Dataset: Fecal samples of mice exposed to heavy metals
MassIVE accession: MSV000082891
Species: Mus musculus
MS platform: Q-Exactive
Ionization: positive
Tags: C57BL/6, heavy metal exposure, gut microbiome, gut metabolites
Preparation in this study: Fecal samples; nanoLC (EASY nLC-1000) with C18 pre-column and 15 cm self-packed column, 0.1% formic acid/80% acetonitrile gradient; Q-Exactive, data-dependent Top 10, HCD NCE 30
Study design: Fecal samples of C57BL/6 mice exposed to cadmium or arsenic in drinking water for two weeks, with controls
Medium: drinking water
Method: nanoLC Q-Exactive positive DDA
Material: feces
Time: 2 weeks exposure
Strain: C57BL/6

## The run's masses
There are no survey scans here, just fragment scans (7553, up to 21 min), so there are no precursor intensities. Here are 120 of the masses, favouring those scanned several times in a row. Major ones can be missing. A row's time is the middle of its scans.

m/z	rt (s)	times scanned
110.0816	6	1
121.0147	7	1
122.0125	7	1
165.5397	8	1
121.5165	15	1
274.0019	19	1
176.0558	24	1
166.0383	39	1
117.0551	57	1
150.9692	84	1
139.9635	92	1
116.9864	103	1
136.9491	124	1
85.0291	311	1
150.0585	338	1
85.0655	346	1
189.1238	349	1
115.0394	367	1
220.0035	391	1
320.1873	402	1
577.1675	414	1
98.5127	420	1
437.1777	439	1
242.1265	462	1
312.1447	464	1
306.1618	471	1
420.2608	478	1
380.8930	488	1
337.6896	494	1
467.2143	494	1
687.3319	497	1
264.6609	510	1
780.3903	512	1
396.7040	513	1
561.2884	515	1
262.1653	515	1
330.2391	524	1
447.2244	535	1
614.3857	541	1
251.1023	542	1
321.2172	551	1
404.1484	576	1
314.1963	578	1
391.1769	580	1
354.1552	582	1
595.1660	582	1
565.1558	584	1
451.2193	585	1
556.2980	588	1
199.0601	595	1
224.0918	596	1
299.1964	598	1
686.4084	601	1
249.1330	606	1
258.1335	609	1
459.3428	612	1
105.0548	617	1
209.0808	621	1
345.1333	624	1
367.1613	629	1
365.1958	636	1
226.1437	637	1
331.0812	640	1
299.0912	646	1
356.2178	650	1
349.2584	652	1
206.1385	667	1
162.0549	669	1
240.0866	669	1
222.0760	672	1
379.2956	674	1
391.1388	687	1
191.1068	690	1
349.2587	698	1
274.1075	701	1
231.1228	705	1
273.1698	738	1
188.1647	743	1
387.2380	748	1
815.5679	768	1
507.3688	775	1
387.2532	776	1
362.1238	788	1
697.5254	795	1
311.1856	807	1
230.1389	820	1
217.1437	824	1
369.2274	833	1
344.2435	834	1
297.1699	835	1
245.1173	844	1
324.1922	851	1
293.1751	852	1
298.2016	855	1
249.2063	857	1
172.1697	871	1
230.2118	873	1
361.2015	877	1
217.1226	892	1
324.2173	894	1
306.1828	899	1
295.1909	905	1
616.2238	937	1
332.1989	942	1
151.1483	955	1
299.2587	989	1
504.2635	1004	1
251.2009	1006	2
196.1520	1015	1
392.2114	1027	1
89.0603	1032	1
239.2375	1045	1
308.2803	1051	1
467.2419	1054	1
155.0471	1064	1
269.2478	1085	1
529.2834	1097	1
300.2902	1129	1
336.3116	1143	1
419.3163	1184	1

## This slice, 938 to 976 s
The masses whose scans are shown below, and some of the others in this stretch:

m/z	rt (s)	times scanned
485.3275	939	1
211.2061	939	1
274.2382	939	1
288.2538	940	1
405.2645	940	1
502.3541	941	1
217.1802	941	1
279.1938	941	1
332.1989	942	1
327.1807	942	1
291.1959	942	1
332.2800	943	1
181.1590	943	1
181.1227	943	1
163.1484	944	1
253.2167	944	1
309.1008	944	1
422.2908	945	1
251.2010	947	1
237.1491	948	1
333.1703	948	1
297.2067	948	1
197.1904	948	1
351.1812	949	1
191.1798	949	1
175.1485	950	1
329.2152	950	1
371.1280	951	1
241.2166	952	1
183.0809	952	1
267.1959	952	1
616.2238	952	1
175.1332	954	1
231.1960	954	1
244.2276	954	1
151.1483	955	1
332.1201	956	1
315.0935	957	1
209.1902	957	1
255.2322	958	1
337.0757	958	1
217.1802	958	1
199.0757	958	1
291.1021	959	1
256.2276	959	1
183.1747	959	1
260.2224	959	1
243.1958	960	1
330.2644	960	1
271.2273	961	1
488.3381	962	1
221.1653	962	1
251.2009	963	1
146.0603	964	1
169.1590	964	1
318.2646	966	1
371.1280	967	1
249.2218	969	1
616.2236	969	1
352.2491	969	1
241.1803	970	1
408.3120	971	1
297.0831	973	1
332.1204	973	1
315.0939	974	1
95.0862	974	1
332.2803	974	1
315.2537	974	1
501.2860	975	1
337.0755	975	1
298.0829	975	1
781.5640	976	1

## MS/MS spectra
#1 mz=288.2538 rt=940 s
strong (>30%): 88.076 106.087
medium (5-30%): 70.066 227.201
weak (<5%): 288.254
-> [M+H]+ of Lauryl diethanolamide (C16H33NO3); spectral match. CCCCCCCCCCCC(=O)N(CCO)CCO Branching and double-bond position are not determined by this spectrum. Belongs to Fatty Acyls.
Peaks: 288.254: precursor | 227.201: C14H27O2+ (loss of C2H7NO) | 106.087: C4H12NO2+ (loss of C12H22O) | 88.076: C4H10NO+ | 70.066: C4H8N+

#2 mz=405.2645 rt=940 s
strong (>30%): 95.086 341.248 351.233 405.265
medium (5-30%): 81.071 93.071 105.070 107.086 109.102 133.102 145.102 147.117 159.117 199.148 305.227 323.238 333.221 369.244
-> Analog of Muricholic acid (CC(CCC(=O)O)C1CCC2C3C(O)C(O)C4CC(O)CCC4(C)C3CCC12C); mass difference -4.0313, -H4. That gives C24H36O5 ([M+H]+). The link is tentative.
Peaks: 405.265: precursor | 369.244: C24H33O3+ (loss of 2 H2O) | 351.233: C24H31O2+ (loss of 3 H2O) | 333.221: C24H29O+ | 305.227: C23H29+ | 199.148: C15H19+ | 159.117: C12H15+ | 147.117: C11H15+ | 145.102: C11H13+ | 133.102: C10H13+ | 109.102: C8H13+ | 107.086: C8H11+ | 105.070: C8H9+ | 95.086: C7H11+ | 93.071: C7H9+ | 81.071: C6H9+

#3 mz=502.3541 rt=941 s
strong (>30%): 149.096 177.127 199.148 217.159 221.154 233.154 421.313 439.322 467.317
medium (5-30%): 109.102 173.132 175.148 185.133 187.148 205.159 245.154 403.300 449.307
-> The ion is C30H48NO5+. Estimated probability 0.96. Likely class: Prenol lipids.
Peaks: 467.317: C30H43O4+ (loss of H2O + NH3) | 449.307: C30H41O3+ (loss of 2 H2O + NH3) | 439.322: C29H43O3+ (loss of CH5NO2) | 421.313: C29H41O2+ | 403.300: C29H39O+ | 245.154: C16H21O2+ | 233.154: C15H21O2+ | 221.154: C14H21O2+ | 217.159: C15H21O+ | 205.159: C14H21O+ | 199.148: C15H19+ | 187.148: C14H19+ | 185.133: C14H17+ | 177.127: C12H17O+ | 175.148: C13H19+ | 173.132: C13H17+ | 149.096: C10H13O+ | 109.102: C8H13+

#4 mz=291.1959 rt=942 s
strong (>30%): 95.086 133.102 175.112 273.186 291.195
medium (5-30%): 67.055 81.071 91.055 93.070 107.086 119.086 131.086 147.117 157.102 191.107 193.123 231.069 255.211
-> The ion is C18H27O3+. Estimated probability 1.00.
Peaks: 291.195: precursor | 273.186: C18H25O2+ (loss of H2O) | 193.123: C12H17O2+ (loss of C6H10O) | 191.107: C12H15O2+ (loss of C6H12O) | 175.112: C12H15O+ (loss of C6H12O2) | 157.102: C12H13+ (loss of C6H14O3) | 147.117: C11H15+ (loss of C7H12O3) | 133.102: C10H13+ (loss of C8H14O3) | 131.086: C10H11+ (loss of C8H16O3) | 119.086: C9H11+ (loss of C9H16O3) | 107.086: C8H11+ (loss of C10H16O3) | 95.086: C7H11+ (loss of C11H16O3) | 93.070: C7H9+ (loss of C11H18O3) | 91.055: C7H7+ | 81.071: C6H9+ | 67.055: C5H7+

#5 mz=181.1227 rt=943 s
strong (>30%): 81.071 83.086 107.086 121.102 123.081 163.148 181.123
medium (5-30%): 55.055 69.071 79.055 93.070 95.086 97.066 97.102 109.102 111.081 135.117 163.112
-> The ion is C11H17O2+. Estimated probability 1.00.
Peaks: 181.123: precursor | 163.112: C11H15O+ (loss of H2O) | 135.117: C10H15+ (loss of CH2O2) | 123.081: C8H11O+ (loss of C3H6O) | 121.102: C9H13+ (loss of C2H4O2) | 111.081: C7H11O+ (loss of C4H6O) | 109.102: C8H13+ (loss of C3H4O2) | 107.086: C8H11+ (loss of C3H6O2) | 97.102: C7H13+ (loss of C4H4O2) | 97.066: C6H9O+ (loss of C5H8O) | 95.086: C7H11+ (loss of C4H6O2) | 93.070: C7H9+ (loss of C4H8O2) | 83.086: C6H11+ (loss of C5H6O2) | 81.071: C6H9+ (loss of C5H8O2) | 79.055: C6H7+ (loss of C5H10O2) | 69.071: C5H9+ (loss of C6H8O2) | 55.055: C4H7+ (loss of C7H10O2)

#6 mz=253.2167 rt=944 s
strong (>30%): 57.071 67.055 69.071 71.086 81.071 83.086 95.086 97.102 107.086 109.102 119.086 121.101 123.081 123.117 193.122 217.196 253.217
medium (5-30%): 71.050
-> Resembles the [M+H]+ spectrum of FA 18:1 (m/z 283.2632); the precursor differs by -C2H6. Likely C16H28O2, observed as [M+H]+. The link is tentative.
Peaks: 253.217: precursor | 217.196: C16H25+ (loss of 2 H2O) | 123.117: C9H15+ (loss of C7H14O2) | 123.081: C8H11O+ (loss of C8H18O) | 121.101: C9H13+ (loss of C7H16O2) | 119.086: C9H11+ | 109.102: C8H13+ (loss of C8H16O2) | 107.086: C8H11+ (loss of C8H18O2) | 97.102: C7H13+ (loss of C9H16O2) | 95.086: C7H11+ (loss of C9H18O2) | 83.086: C6H11+ (loss of C10H18O2) | 81.071: C6H9+ (loss of C10H20O2) | 71.086: C5H11+ (loss of C11H18O2) | 71.050: C4H7O+ (loss of C12H22O) | 69.071: C5H9+ (loss of C11H20O2) | 67.055: C5H7+ (loss of C11H22O2) | 57.071: C4H9+ (loss of C12H20O2)

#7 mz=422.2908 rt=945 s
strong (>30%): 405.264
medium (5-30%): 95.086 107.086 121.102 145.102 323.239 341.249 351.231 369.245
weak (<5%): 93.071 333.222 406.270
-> Ion C24H40NO5+, likely [M+NH4]+ of C24H36O5; structure open. Estimated probability 0.95. Likely class: Steroids and steroid derivatives.
Peaks: 405.264: C24H37O5+ (loss of NH3) | 369.245: C24H33O3+ (loss of 2 H2O + NH3) | 341.249: C23H33O2+ | 333.222: C24H29O+ | 323.239: C23H31O+ | 145.102: C11H13+ | 121.102: C9H13+ | 107.086: C8H11+ | 95.086: C7H11+ | 93.071: C7H9+

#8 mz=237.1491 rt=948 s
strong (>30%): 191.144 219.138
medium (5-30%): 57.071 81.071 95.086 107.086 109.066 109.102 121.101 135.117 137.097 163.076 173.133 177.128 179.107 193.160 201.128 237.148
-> Level 3: related to the [M+H]+ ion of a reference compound, CC(C(=O)O)=C1CCC2(C)CCC(O)C(C)C2C1=O, with -CH2O (-30.0106 Da). Ion C14H21O3+, neutral C14H20O3. The formula is firmer than the structure.
Peaks: 237.148: precursor | 219.138: C14H19O2+ (loss of H2O) | 201.128: C14H17O+ (loss of 2 H2O) | 193.160: C13H21O+ (loss of CO2) | 191.144: C13H19O+ (loss of CH2O2) | 177.128: C12H17O+ (loss of C2H4O2) | 173.133: C13H17+ (loss of CH2O2 + H2O) | 137.097: C9H13O+ (loss of C5H8O2) | 135.117: C10H15+ (loss of C4H6O3) | 121.101: C9H13+ (loss of C5H8O3) | 109.102: C8H13+ (loss of C6H8O3) | 109.066: C7H9O+ (loss of C7H12O2) | 107.086: C8H11+ (loss of C6H10O3) | 95.086: C7H11+ (loss of C7H10O3) | 81.071: C6H9+ (loss of C8H12O3)

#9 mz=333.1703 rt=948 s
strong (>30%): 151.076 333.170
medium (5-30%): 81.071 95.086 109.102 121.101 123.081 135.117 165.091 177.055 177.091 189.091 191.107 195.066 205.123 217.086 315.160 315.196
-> The ion is C19H25O5+. Estimated probability 0.99.
Peaks: 333.170: precursor | 315.160: C19H23O4+ (loss of H2O) | 205.123: C13H17O2+ (loss of C6H8O3) | 195.066: C10H11O4+ (loss of C9H14O) | 191.107: C12H15O2+ (loss of C7H10O3) | 189.091: C12H13O2+ (loss of C7H12O3) | 177.091: C11H13O2+ (loss of C8H12O3) | 177.055: C10H9O3+ (loss of C9H16O2) | 165.091: C10H13O2+ (loss of C9H12O3) | 151.076: C9H11O2+ (loss of C10H14O3) | 135.117: C10H15+ (loss of C9H10O5) | 123.081: C8H11O+ | 121.101: C9H13+ | 109.102: C8H13+ | 95.086: C7H11+ | 81.071: C6H9+

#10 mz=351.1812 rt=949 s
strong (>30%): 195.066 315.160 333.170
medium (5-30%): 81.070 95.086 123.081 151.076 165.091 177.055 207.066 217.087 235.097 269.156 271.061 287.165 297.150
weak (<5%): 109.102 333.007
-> Ion C19H27O6+, likely [M+H]+ of C19H26O6; structure open. Estimated probability 0.87.
Peaks: 333.170: C19H25O5+ (loss of H2O) | 315.160: C19H23O4+ (loss of 2 H2O) | 297.150: C19H21O3+ (loss of 3 H2O) | 287.165: C18H23O3+ (loss of CH2O2 + H2O) | 269.156: C18H21O2+ | 235.097: C13H15O4+ (loss of C6H12O2) | 217.087: C13H13O3+ (loss of C6H14O3) | 207.066: C11H11O4+ (loss of C8H16O2) | 195.066: C10H11O4+ (loss of C9H16O2) | 177.055: C10H9O3+ (loss of C9H18O3) | 165.091: C10H13O2+ (loss of C9H14O4) | 151.076: C9H11O2+ | 123.081: C8H11O+ | 109.102: C8H13+ | 95.086: C7H11+ | 81.070: C6H9+

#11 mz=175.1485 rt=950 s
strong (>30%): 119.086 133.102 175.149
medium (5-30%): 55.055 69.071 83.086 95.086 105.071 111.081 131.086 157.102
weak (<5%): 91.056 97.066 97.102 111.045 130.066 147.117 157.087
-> The ion is C13H19+. Estimated probability 1.00.
Peaks: 175.149: precursor | 147.117: C11H15+ (loss of C2H4) | 133.102: C10H13+ (loss of C3H6) | 131.086: C10H11+ (loss of C3H8) | 119.086: C9H11+ (loss of C4H8) | 105.071: C8H9+ (loss of C5H10) | 97.102: C7H13+ (loss of C6H6) | 95.086: C7H11+ (loss of C6H8) | 91.056: C7H7+ (loss of C6H12) | 83.086: C6H11+ (loss of C7H8) | 69.071: C5H9+ (loss of C8H10) | 55.055: C4H7+ (loss of C9H12)

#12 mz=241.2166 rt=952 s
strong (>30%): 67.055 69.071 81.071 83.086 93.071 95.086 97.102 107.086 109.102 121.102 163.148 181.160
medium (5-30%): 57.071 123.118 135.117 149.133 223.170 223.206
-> Ion C15H29O2+, likely [M+H]+ of C15H28O2; structure open. Estimated probability 0.95. Likely class: Fatty Acyls.
Peaks: 223.206: C15H27O+ (loss of H2O) | 181.160: C12H21O+ (loss of C3H8O) | 163.148: C12H19+ | 123.118: C9H15+ (loss of C6H14O2) | 121.102: C9H13+ | 109.102: C8H13+ (loss of C7H16O2) | 107.086: C8H11+ | 97.102: C7H13+ (loss of C8H16O2) | 95.086: C7H11+ (loss of C8H18O2) | 93.071: C7H9+ | 83.086: C6H11+ (loss of C9H18O2) | 81.071: C6H9+ (loss of C9H20O2) | 69.071: C5H9+ (loss of C10H20O2) | 67.055: C5H7+ (loss of C10H22O2) | 57.071: C4H9+ (loss of C11H20O2)

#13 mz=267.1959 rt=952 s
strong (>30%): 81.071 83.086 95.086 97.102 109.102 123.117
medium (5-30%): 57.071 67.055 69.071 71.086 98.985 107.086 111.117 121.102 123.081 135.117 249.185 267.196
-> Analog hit: FA 18:2;O | [M+H]+ | delta -30.0470 | -C2H6. Likely C16H26O3, observed as [M+H]+. The link is tentative.
Peaks: 267.196: precursor | 249.185: C16H25O2+ (loss of H2O) | 135.117: C10H15+ (loss of C6H12O3) | 123.117: C9H15+ (loss of C7H12O3) | 123.081: C8H11O+ (loss of C8H16O2) | 121.102: C9H13+ (loss of C7H14O3) | 111.117: C8H15+ (loss of C8H12O3) | 109.102: C8H13+ (loss of C8H14O3) | 107.086: C8H11+ (loss of C8H16O3) | 97.102: C7H13+ (loss of C9H14O3) | 95.086: C7H11+ (loss of C9H16O3) | 83.086: C6H11+ (loss of C10H16O3) | 81.071: C6H9+ (loss of C10H18O3) | 71.086: C5H11+ (loss of C11H16O3) | 69.071: C5H9+ (loss of C11H18O3) | 67.055: C5H7+ | 57.071: C4H9+

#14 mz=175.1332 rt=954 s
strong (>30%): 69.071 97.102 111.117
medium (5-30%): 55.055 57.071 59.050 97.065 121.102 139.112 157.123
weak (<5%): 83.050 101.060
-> Ion C9H19O3+, likely [M+H]+ of C9H18O3; structure open. Estimated probability 0.99.
Peaks: 157.123: C9H17O2+ (loss of H2O) | 139.112: C9H15O+ (loss of 2 H2O) | 121.102: C9H13+ (loss of 3 H2O) | 111.117: C8H15+ (loss of CH2O2 + H2O) | 101.060: C5H9O2+ (loss of C4H10O) | 97.102: C7H13+ (loss of C2H6O3) | 97.065: C6H9O+ | 83.050: C5H7O+ | 69.071: C5H9+ (loss of C4H10O3) | 59.050: C3H7O+ (loss of C6H12O2) | 57.071: C4H9+ (loss of C5H10O3) | 55.055: C4H7+ (loss of C5H12O3)
Chance of each structure for C9H18O3 [M+H]+: 0.06 Nonanoic acid, 3-hydroxy-, (S)-, CCCCCCC(O)CC(=O)O | 0.05 3-hydroxy-4-methyloctanoic acid, CCCCC(C)C(O)CC(=O)O | 0.89 something else

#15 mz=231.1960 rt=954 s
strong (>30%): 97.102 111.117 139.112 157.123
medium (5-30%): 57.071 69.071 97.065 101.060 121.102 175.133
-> Ion C13H27O3+, likely [M+H]+ of C13H26O3; structure open. Estimated probability 0.99.
Peaks: 175.133: C9H19O3+ (loss of C4H8) | 157.123: C9H17O2+ (loss of C4H10O) | 121.102: C9H13+ | 111.117: C8H15+ (loss of C5H12O3) | 101.060: C5H9O2+ (loss of C8H18O) | 97.102: C7H13+ (loss of C6H14O3) | 97.065: C6H9O+ | 69.071: C5H9+ (loss of C8H18O3) | 57.071: C4H9+ (loss of C9H18O3)

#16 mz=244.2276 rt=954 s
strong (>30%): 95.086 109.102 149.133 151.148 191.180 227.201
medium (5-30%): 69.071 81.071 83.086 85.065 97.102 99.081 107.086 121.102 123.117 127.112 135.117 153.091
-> The ion is C14H30NO2+. Estimated probability 1.00.
Peaks: 227.201: C14H27O2+ (loss of NH3) | 191.180: C14H23+ (loss of 2 H2O + NH3) | 151.148: C11H19+ | 149.133: C11H17+ | 127.112: C8H15O+ (loss of C6H15NO) | 123.117: C9H15+ | 121.102: C9H13+ | 109.102: C8H13+ | 107.086: C8H11+ | 99.081: C6H11O+ (loss of C8H19NO) | 97.102: C7H13+ (loss of C7H17NO2) | 95.086: C7H11+ | 85.065: C5H9O+ (loss of C9H21NO) | 83.086: C6H11+ (loss of C8H19NO2) | 81.071: C6H9+ | 69.071: C5H9+ (loss of C9H21NO2)

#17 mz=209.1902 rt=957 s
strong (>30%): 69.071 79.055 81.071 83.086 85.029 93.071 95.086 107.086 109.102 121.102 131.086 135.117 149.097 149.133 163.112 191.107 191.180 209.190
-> The ion is C14H25O+. Estimated probability 1.00.
Peaks: 209.190: precursor | 191.180: C14H23+ (loss of H2O) | 149.133: C11H17+ (loss of C3H8O) | 135.117: C10H15+ (loss of C4H10O) | 121.102: C9H13+ (loss of C5H12O) | 109.102: C8H13+ (loss of C6H12O) | 107.086: C8H11+ (loss of C6H14O) | 95.086: C7H11+ (loss of C7H14O) | 93.071: C7H9+ (loss of C7H16O) | 83.086: C6H11+ (loss of C8H14O) | 81.071: C6H9+ (loss of C8H16O) | 79.055: C6H7+ (loss of C8H18O) | 69.071: C5H9+ (loss of C9H16O)

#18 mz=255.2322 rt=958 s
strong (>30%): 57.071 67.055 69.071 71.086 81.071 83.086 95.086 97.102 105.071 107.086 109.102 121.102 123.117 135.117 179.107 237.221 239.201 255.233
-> The ion is C16H31O2+. Estimated probability 1.00.
Peaks: 255.233: precursor | 239.201: C15H27O2+ (loss of CH4) | 237.221: C16H29O+ (loss of H2O) | 135.117: C10H15+ | 123.117: C9H15+ (loss of C7H16O2) | 121.102: C9H13+ | 109.102: C8H13+ (loss of C8H18O2) | 107.086: C8H11+ | 105.071: C8H9+ | 97.102: C7H13+ (loss of C9H18O2) | 95.086: C7H11+ (loss of C9H20O2) | 83.086: C6H11+ (loss of C10H20O2) | 81.071: C6H9+ (loss of C10H22O2) | 71.086: C5H11+ (loss of C11H20O2) | 69.071: C5H9+ (loss of C11H22O2) | 67.055: C5H7+ (loss of C11H24O2) | 57.071: C4H9+ (loss of C12H22O2)

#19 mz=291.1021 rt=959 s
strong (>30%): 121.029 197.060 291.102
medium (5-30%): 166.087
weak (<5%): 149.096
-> The ion is C19H15O3+. Estimated probability 0.99. Likely class: Benzene and substituted derivatives.
Peaks: 291.102: precursor | 197.060: C13H9O2+ (loss of C6H6O) | 121.029: C7H5O2+ (loss of C12H10O)

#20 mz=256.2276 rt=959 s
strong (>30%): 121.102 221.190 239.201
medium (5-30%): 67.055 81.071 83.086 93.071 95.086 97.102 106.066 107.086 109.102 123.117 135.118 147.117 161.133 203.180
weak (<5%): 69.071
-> The ion is C15H30NO2+. Estimated probability 1.00.
Peaks: 239.201: C15H27O2+ (loss of NH3) | 221.190: C15H25O+ (loss of H2O + NH3) | 203.180: C15H23+ (loss of 2 H2O + NH3) | 161.133: C12H17+ | 135.118: C10H15+ | 123.117: C9H15+ (loss of C6H15NO2) | 121.102: C9H13+ | 109.102: C8H13+ (loss of C7H17NO2) | 107.086: C8H11+ | 97.102: C7H13+ (loss of C8H17NO2) | 95.086: C7H11+ (loss of C8H19NO2) | 93.071: C7H9+ | 83.086: C6H11+ (loss of C9H19NO2) | 81.071: C6H9+ (loss of C9H21NO2) | 69.071: C5H9+ (loss of C10H21NO2) | 67.055: C5H7+ (loss of C10H23NO2)

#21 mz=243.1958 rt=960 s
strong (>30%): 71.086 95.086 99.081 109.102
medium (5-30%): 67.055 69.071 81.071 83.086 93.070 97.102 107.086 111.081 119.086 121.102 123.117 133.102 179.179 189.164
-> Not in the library, but it fragments like FA 18:2;O offset by -54.0470 = -C4H6. That gives C14H26O3 ([M+H]+). The formula is firmer than the structure.
Peaks: 189.164: C14H21+ (loss of 3 H2O) | 133.102: C10H13+ | 123.117: C9H15+ (loss of C5H12O3) | 121.102: C9H13+ | 119.086: C9H11+ | 111.081: C7H11O+ (loss of C7H16O2) | 109.102: C8H13+ (loss of C6H14O3) | 107.086: C8H11+ | 99.081: C6H11O+ (loss of C8H16O2) | 97.102: C7H13+ (loss of C7H14O3) | 95.086: C7H11+ (loss of C7H16O3) | 93.070: C7H9+ | 83.086: C6H11+ (loss of C8H16O3) | 81.071: C6H9+ (loss of C8H18O3) | 71.086: C5H11+ (loss of C9H16O3) | 69.071: C5H9+ (loss of C9H18O3) | 67.055: C5H7+ (loss of C9H20O3)

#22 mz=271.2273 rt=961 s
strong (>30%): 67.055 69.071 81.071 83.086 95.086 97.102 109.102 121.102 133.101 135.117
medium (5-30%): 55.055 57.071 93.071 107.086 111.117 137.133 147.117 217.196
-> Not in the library, but it fragments like FA 18:2;O offset by -26.0157 = -C2H2. So [M+H]+ of C16H30O3. Likely change: C2H2 fewer. The formula is firmer than the structure.
Peaks: 217.196: C16H25+ (loss of 3 H2O) | 147.117: C11H15+ | 137.133: C10H17+ (loss of C6H14O3) | 135.117: C10H15+ | 133.101: C10H13+ | 121.102: C9H13+ | 111.117: C8H15+ (loss of C8H16O3) | 109.102: C8H13+ (loss of C8H18O3) | 107.086: C8H11+ | 97.102: C7H13+ (loss of C9H18O3) | 95.086: C7H11+ (loss of C9H20O3) | 93.071: C7H9+ | 83.086: C6H11+ (loss of C10H20O3) | 81.071: C6H9+ (loss of C10H22O3) | 69.071: C5H9+ | 67.055: C5H7+ | 57.071: C4H9+ | 55.055: C4H7+

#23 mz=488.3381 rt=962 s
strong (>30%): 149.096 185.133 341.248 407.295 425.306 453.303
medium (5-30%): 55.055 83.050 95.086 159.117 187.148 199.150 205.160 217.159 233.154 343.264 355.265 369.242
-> The ion is C29H46NO5+. Estimated probability 0.98.
Peaks: 453.303: C29H41O4+ (loss of H2O + NH3) | 425.306: C28H41O3+ (loss of CH5NO2) | 407.295: C28H39O2+ | 355.265: C24H35O2+ (loss of C5H11NO3) | 343.264: C23H35O2+ (loss of C6H11NO3) | 341.248: C23H33O2+ (loss of C6H13NO3) | 233.154: C15H21O2+ | 217.159: C15H21O+ | 205.160: C14H21O+ | 199.150: C15H19+ | 187.148: C14H19+ | 185.133: C14H17+ | 159.117: C12H15+ | 149.096: C10H13O+ | 95.086: C7H11+ | 83.050: C5H7O+ | 55.055: C4H7+

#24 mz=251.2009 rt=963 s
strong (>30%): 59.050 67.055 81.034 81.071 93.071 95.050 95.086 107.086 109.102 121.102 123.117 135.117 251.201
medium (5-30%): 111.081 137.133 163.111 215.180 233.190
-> The ion is C16H27O2+. Estimated probability 1.00. Likely class: Fatty Acyls.
Peaks: 251.201: precursor | 233.190: C16H25O+ (loss of H2O) | 215.180: C16H23+ (loss of 2 H2O) | 137.133: C10H17+ (loss of C6H10O2) | 135.117: C10H15+ (loss of C6H12O2) | 123.117: C9H15+ (loss of C7H12O2) | 121.102: C9H13+ (loss of C7H14O2) | 111.081: C7H11O+ (loss of C9H16O) | 109.102: C8H13+ (loss of C8H14O2) | 107.086: C8H11+ (loss of C8H16O2) | 95.086: C7H11+ (loss of C9H16O2) | 95.050: C6H7O+ (loss of C10H20O) | 93.071: C7H9+ (loss of C9H18O2) | 81.071: C6H9+ (loss of C10H18O2) | 81.034: C5H5O+ (loss of C11H22O) | 67.055: C5H7+ (loss of C11H20O2) | 59.050: C3H7O+ (loss of C13H20O)

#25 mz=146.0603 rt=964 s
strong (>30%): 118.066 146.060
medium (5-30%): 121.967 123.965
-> The ion is C9H8NO+. Estimated probability 1.00.
Peaks: 146.060: precursor | 118.066: C8H8N+ (loss of CO)

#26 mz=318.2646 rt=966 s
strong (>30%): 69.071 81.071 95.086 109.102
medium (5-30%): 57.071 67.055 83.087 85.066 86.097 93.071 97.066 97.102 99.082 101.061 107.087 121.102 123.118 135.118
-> Ion C17H36NO4+, likely [M+NH4]+ of C17H32O4; structure open. Estimated probability 0.94.
Peaks: 135.118: C10H15+ | 123.118: C9H15+ | 121.102: C9H13+ | 109.102: C8H13+ | 107.087: C8H11+ | 101.061: C5H9O2+ | 99.082: C6H11O+ | 97.102: C7H13+ | 97.066: C6H9O+ | 95.086: C7H11+ | 93.071: C7H9+ | 85.066: C5H9O+ | 83.087: C6H11+ | 81.071: C6H9+ | 69.071: C5H9+ | 67.055: C5H7+ | 57.071: C4H9+

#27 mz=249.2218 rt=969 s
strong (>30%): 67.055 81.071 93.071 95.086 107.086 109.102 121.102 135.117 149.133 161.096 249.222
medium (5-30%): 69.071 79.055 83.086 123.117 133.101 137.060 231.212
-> The ion is C17H29O+. Estimated probability 1.00.
Peaks: 249.222: precursor | 231.212: C17H27+ (loss of H2O) | 149.133: C11H17+ (loss of C6H12O) | 135.117: C10H15+ (loss of C7H14O) | 133.101: C10H13+ (loss of C7H16O) | 123.117: C9H15+ (loss of C8H14O) | 121.102: C9H13+ (loss of C8H16O) | 109.102: C8H13+ (loss of C9H16O) | 107.086: C8H11+ (loss of C9H18O) | 95.086: C7H11+ (loss of C10H18O) | 93.071: C7H9+ (loss of C10H20O) | 83.086: C6H11+ (loss of C11H18O) | 81.071: C6H9+ (loss of C11H20O) | 79.055: C6H7+ (loss of C11H22O) | 69.071: C5H9+ (loss of C12H20O) | 67.055: C5H7+ (loss of C12H22O)

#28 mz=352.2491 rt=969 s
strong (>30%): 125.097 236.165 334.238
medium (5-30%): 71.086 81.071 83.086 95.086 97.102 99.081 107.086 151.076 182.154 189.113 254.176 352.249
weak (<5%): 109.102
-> The ion is C20H34NO4+. Estimated probability 0.99. Likely class: Fatty Acyls.
Peaks: 352.249: precursor | 334.238: C20H32NO3+ (loss of H2O) | 254.176: C14H24NO3+ (loss of C6H10O) | 236.165: C14H22NO2+ (loss of C6H12O2) | 189.113: C9H17O4+ (loss of C11H17N) | 182.154: C11H20NO+ (loss of C9H14O3) | 151.076: C9H11O2+ | 125.097: C8H13O+ | 109.102: C8H13+ | 107.086: C8H11+ | 99.081: C6H11O+ | 97.102: C7H13+ | 95.086: C7H11+ | 83.086: C6H11+ | 81.071: C6H9+ | 71.086: C5H11+

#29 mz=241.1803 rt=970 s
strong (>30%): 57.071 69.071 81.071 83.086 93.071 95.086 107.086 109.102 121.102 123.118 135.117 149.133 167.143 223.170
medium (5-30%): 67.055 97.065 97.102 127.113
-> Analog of FA 14:1; mass difference +13.9793, +O -H2. So [M+H]+ of C14H24O3. Reads as CH2 oxidized to a carbonyl. The link is tentative.
Peaks: 223.170: C14H23O2+ (loss of H2O) | 149.133: C11H17+ (loss of C3H8O3) | 135.117: C10H15+ (loss of C4H10O3) | 127.113: C8H15O+ (loss of C6H10O2) | 123.118: C9H15+ (loss of C5H10O3) | 121.102: C9H13+ (loss of C5H12O3) | 109.102: C8H13+ (loss of C6H12O3) | 107.086: C8H11+ (loss of C6H14O3) | 97.102: C7H13+ (loss of C7H12O3) | 97.065: C6H9O+ (loss of C8H16O2) | 95.086: C7H11+ (loss of C7H14O3) | 93.071: C7H9+ (loss of C7H16O3) | 83.086: C6H11+ (loss of C8H14O3) | 81.071: C6H9+ (loss of C8H16O3) | 69.071: C5H9+ (loss of C9H16O3) | 67.055: C5H7+ (loss of C9H18O3) | 57.071: C4H9+ (loss of C10H16O3)

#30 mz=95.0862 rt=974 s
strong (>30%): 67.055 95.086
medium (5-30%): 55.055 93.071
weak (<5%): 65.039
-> The ion is C7H11+. Estimated probability 1.00.
Peaks: 95.086: precursor | 67.055: C5H7+ (loss of C2H4) | 65.039: C5H5+ (loss of C2H6) | 55.055: C4H7+ (loss of C3H4)

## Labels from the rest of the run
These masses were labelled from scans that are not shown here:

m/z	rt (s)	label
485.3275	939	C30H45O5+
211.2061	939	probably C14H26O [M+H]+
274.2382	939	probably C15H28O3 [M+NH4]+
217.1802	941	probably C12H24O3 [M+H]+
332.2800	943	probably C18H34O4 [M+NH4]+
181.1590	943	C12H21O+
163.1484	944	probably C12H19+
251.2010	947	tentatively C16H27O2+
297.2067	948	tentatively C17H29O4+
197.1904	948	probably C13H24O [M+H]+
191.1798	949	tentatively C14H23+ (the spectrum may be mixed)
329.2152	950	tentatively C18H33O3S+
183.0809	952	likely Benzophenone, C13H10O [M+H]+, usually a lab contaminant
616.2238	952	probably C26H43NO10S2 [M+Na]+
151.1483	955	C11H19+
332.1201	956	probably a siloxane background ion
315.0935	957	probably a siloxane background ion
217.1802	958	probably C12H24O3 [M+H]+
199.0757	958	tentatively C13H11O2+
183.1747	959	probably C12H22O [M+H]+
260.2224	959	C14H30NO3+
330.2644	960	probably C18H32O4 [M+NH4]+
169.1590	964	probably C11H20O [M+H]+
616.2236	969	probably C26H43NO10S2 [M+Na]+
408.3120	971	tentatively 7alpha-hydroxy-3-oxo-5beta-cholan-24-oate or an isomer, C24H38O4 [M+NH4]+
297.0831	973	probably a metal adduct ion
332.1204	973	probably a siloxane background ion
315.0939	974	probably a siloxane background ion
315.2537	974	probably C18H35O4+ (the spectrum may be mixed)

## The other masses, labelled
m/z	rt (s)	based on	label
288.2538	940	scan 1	putatively Lauryl diethanolamide or an isomer, C16H33NO3 [M+H]+, usually a lab contaminant
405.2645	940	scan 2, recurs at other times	probably C24H36O5 [M+H]+ (perhaps background, or a peak's tail)
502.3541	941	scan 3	C30H48NO5+
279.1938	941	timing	probably [M+Na]+ of the molecule that gives 274.2382 (C15H28O3)
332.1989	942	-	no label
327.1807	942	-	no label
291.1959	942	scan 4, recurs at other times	C18H27O3+ (perhaps background, or a peak's tail)
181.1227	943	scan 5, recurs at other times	C11H17O2+ (perhaps background, or a peak's tail)
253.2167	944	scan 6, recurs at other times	probably C16H28O2 [M+H]+ (perhaps background, or a peak's tail)
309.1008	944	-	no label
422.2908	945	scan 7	probably C24H36O5 [M+NH4]+
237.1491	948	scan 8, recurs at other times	probably C14H20O3 [M+H]+ (perhaps background, or a peak's tail)
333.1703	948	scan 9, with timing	probably [M+H-H2O]+ of the molecule that gives 351.1812 (C19H26O6)
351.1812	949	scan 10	probably C19H26O6 [M+H]+
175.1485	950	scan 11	C13H19+
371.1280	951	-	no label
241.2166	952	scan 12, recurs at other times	probably C15H28O2 [M+H]+ (perhaps background, or a peak's tail)
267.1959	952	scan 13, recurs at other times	probably C16H26O3 [M+H]+ (perhaps background, or a peak's tail)
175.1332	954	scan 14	probably C9H18O3 [M+H]+
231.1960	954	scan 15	probably C13H26O3 [M+H]+
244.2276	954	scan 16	C14H30NO2+
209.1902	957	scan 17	C14H25O+
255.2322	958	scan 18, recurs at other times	C16H31O2+ (perhaps background, or a peak's tail)
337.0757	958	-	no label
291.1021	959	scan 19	C19H15O3+
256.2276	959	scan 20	C15H30NO2+
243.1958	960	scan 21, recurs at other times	probably C14H26O3 [M+H]+ (perhaps background, or a peak's tail)
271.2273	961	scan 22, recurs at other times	probably C16H30O3 [M+H]+ (perhaps background, or a peak's tail)
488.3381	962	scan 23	C29H46NO5+
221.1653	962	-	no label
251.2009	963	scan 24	C16H27O2+
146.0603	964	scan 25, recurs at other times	C9H8NO+ (perhaps background, or a peak's tail)
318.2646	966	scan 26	probably C17H32O4 [M+NH4]+
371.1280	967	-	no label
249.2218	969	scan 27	C17H29O+
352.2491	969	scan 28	C20H34NO4+
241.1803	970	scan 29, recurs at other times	probably C14H24O3 [M+H]+ (perhaps background, or a peak's tail)
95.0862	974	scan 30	C7H11+
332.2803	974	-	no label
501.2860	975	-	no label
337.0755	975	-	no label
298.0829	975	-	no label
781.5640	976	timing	probably [2M+H]+ of the molecule that gives 408.3120 (tentatively 7alpha-hydroxy-3-oxo-5beta-cholan-24-oate or an isomer)

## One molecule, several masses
- At 939 s, 2 masses probably come from one molecule, C15H28O3: 274.2382 [M+NH4]+ and 279.1938 [M+Na]+.
- At 949 s, 2 masses probably come from one molecule, C19H26O6: 351.1812 [M+H]+ and 333.1703 [M+H-H2O]+.
- At 971 s, 2 masses probably come from one molecule, tentatively 7alpha-hydroxy-3-oxo-5beta-cholan-24-oate or an isomer (C24H38O4): 408.3120 [M+NH4]+ and 781.5640 [2M+H]+.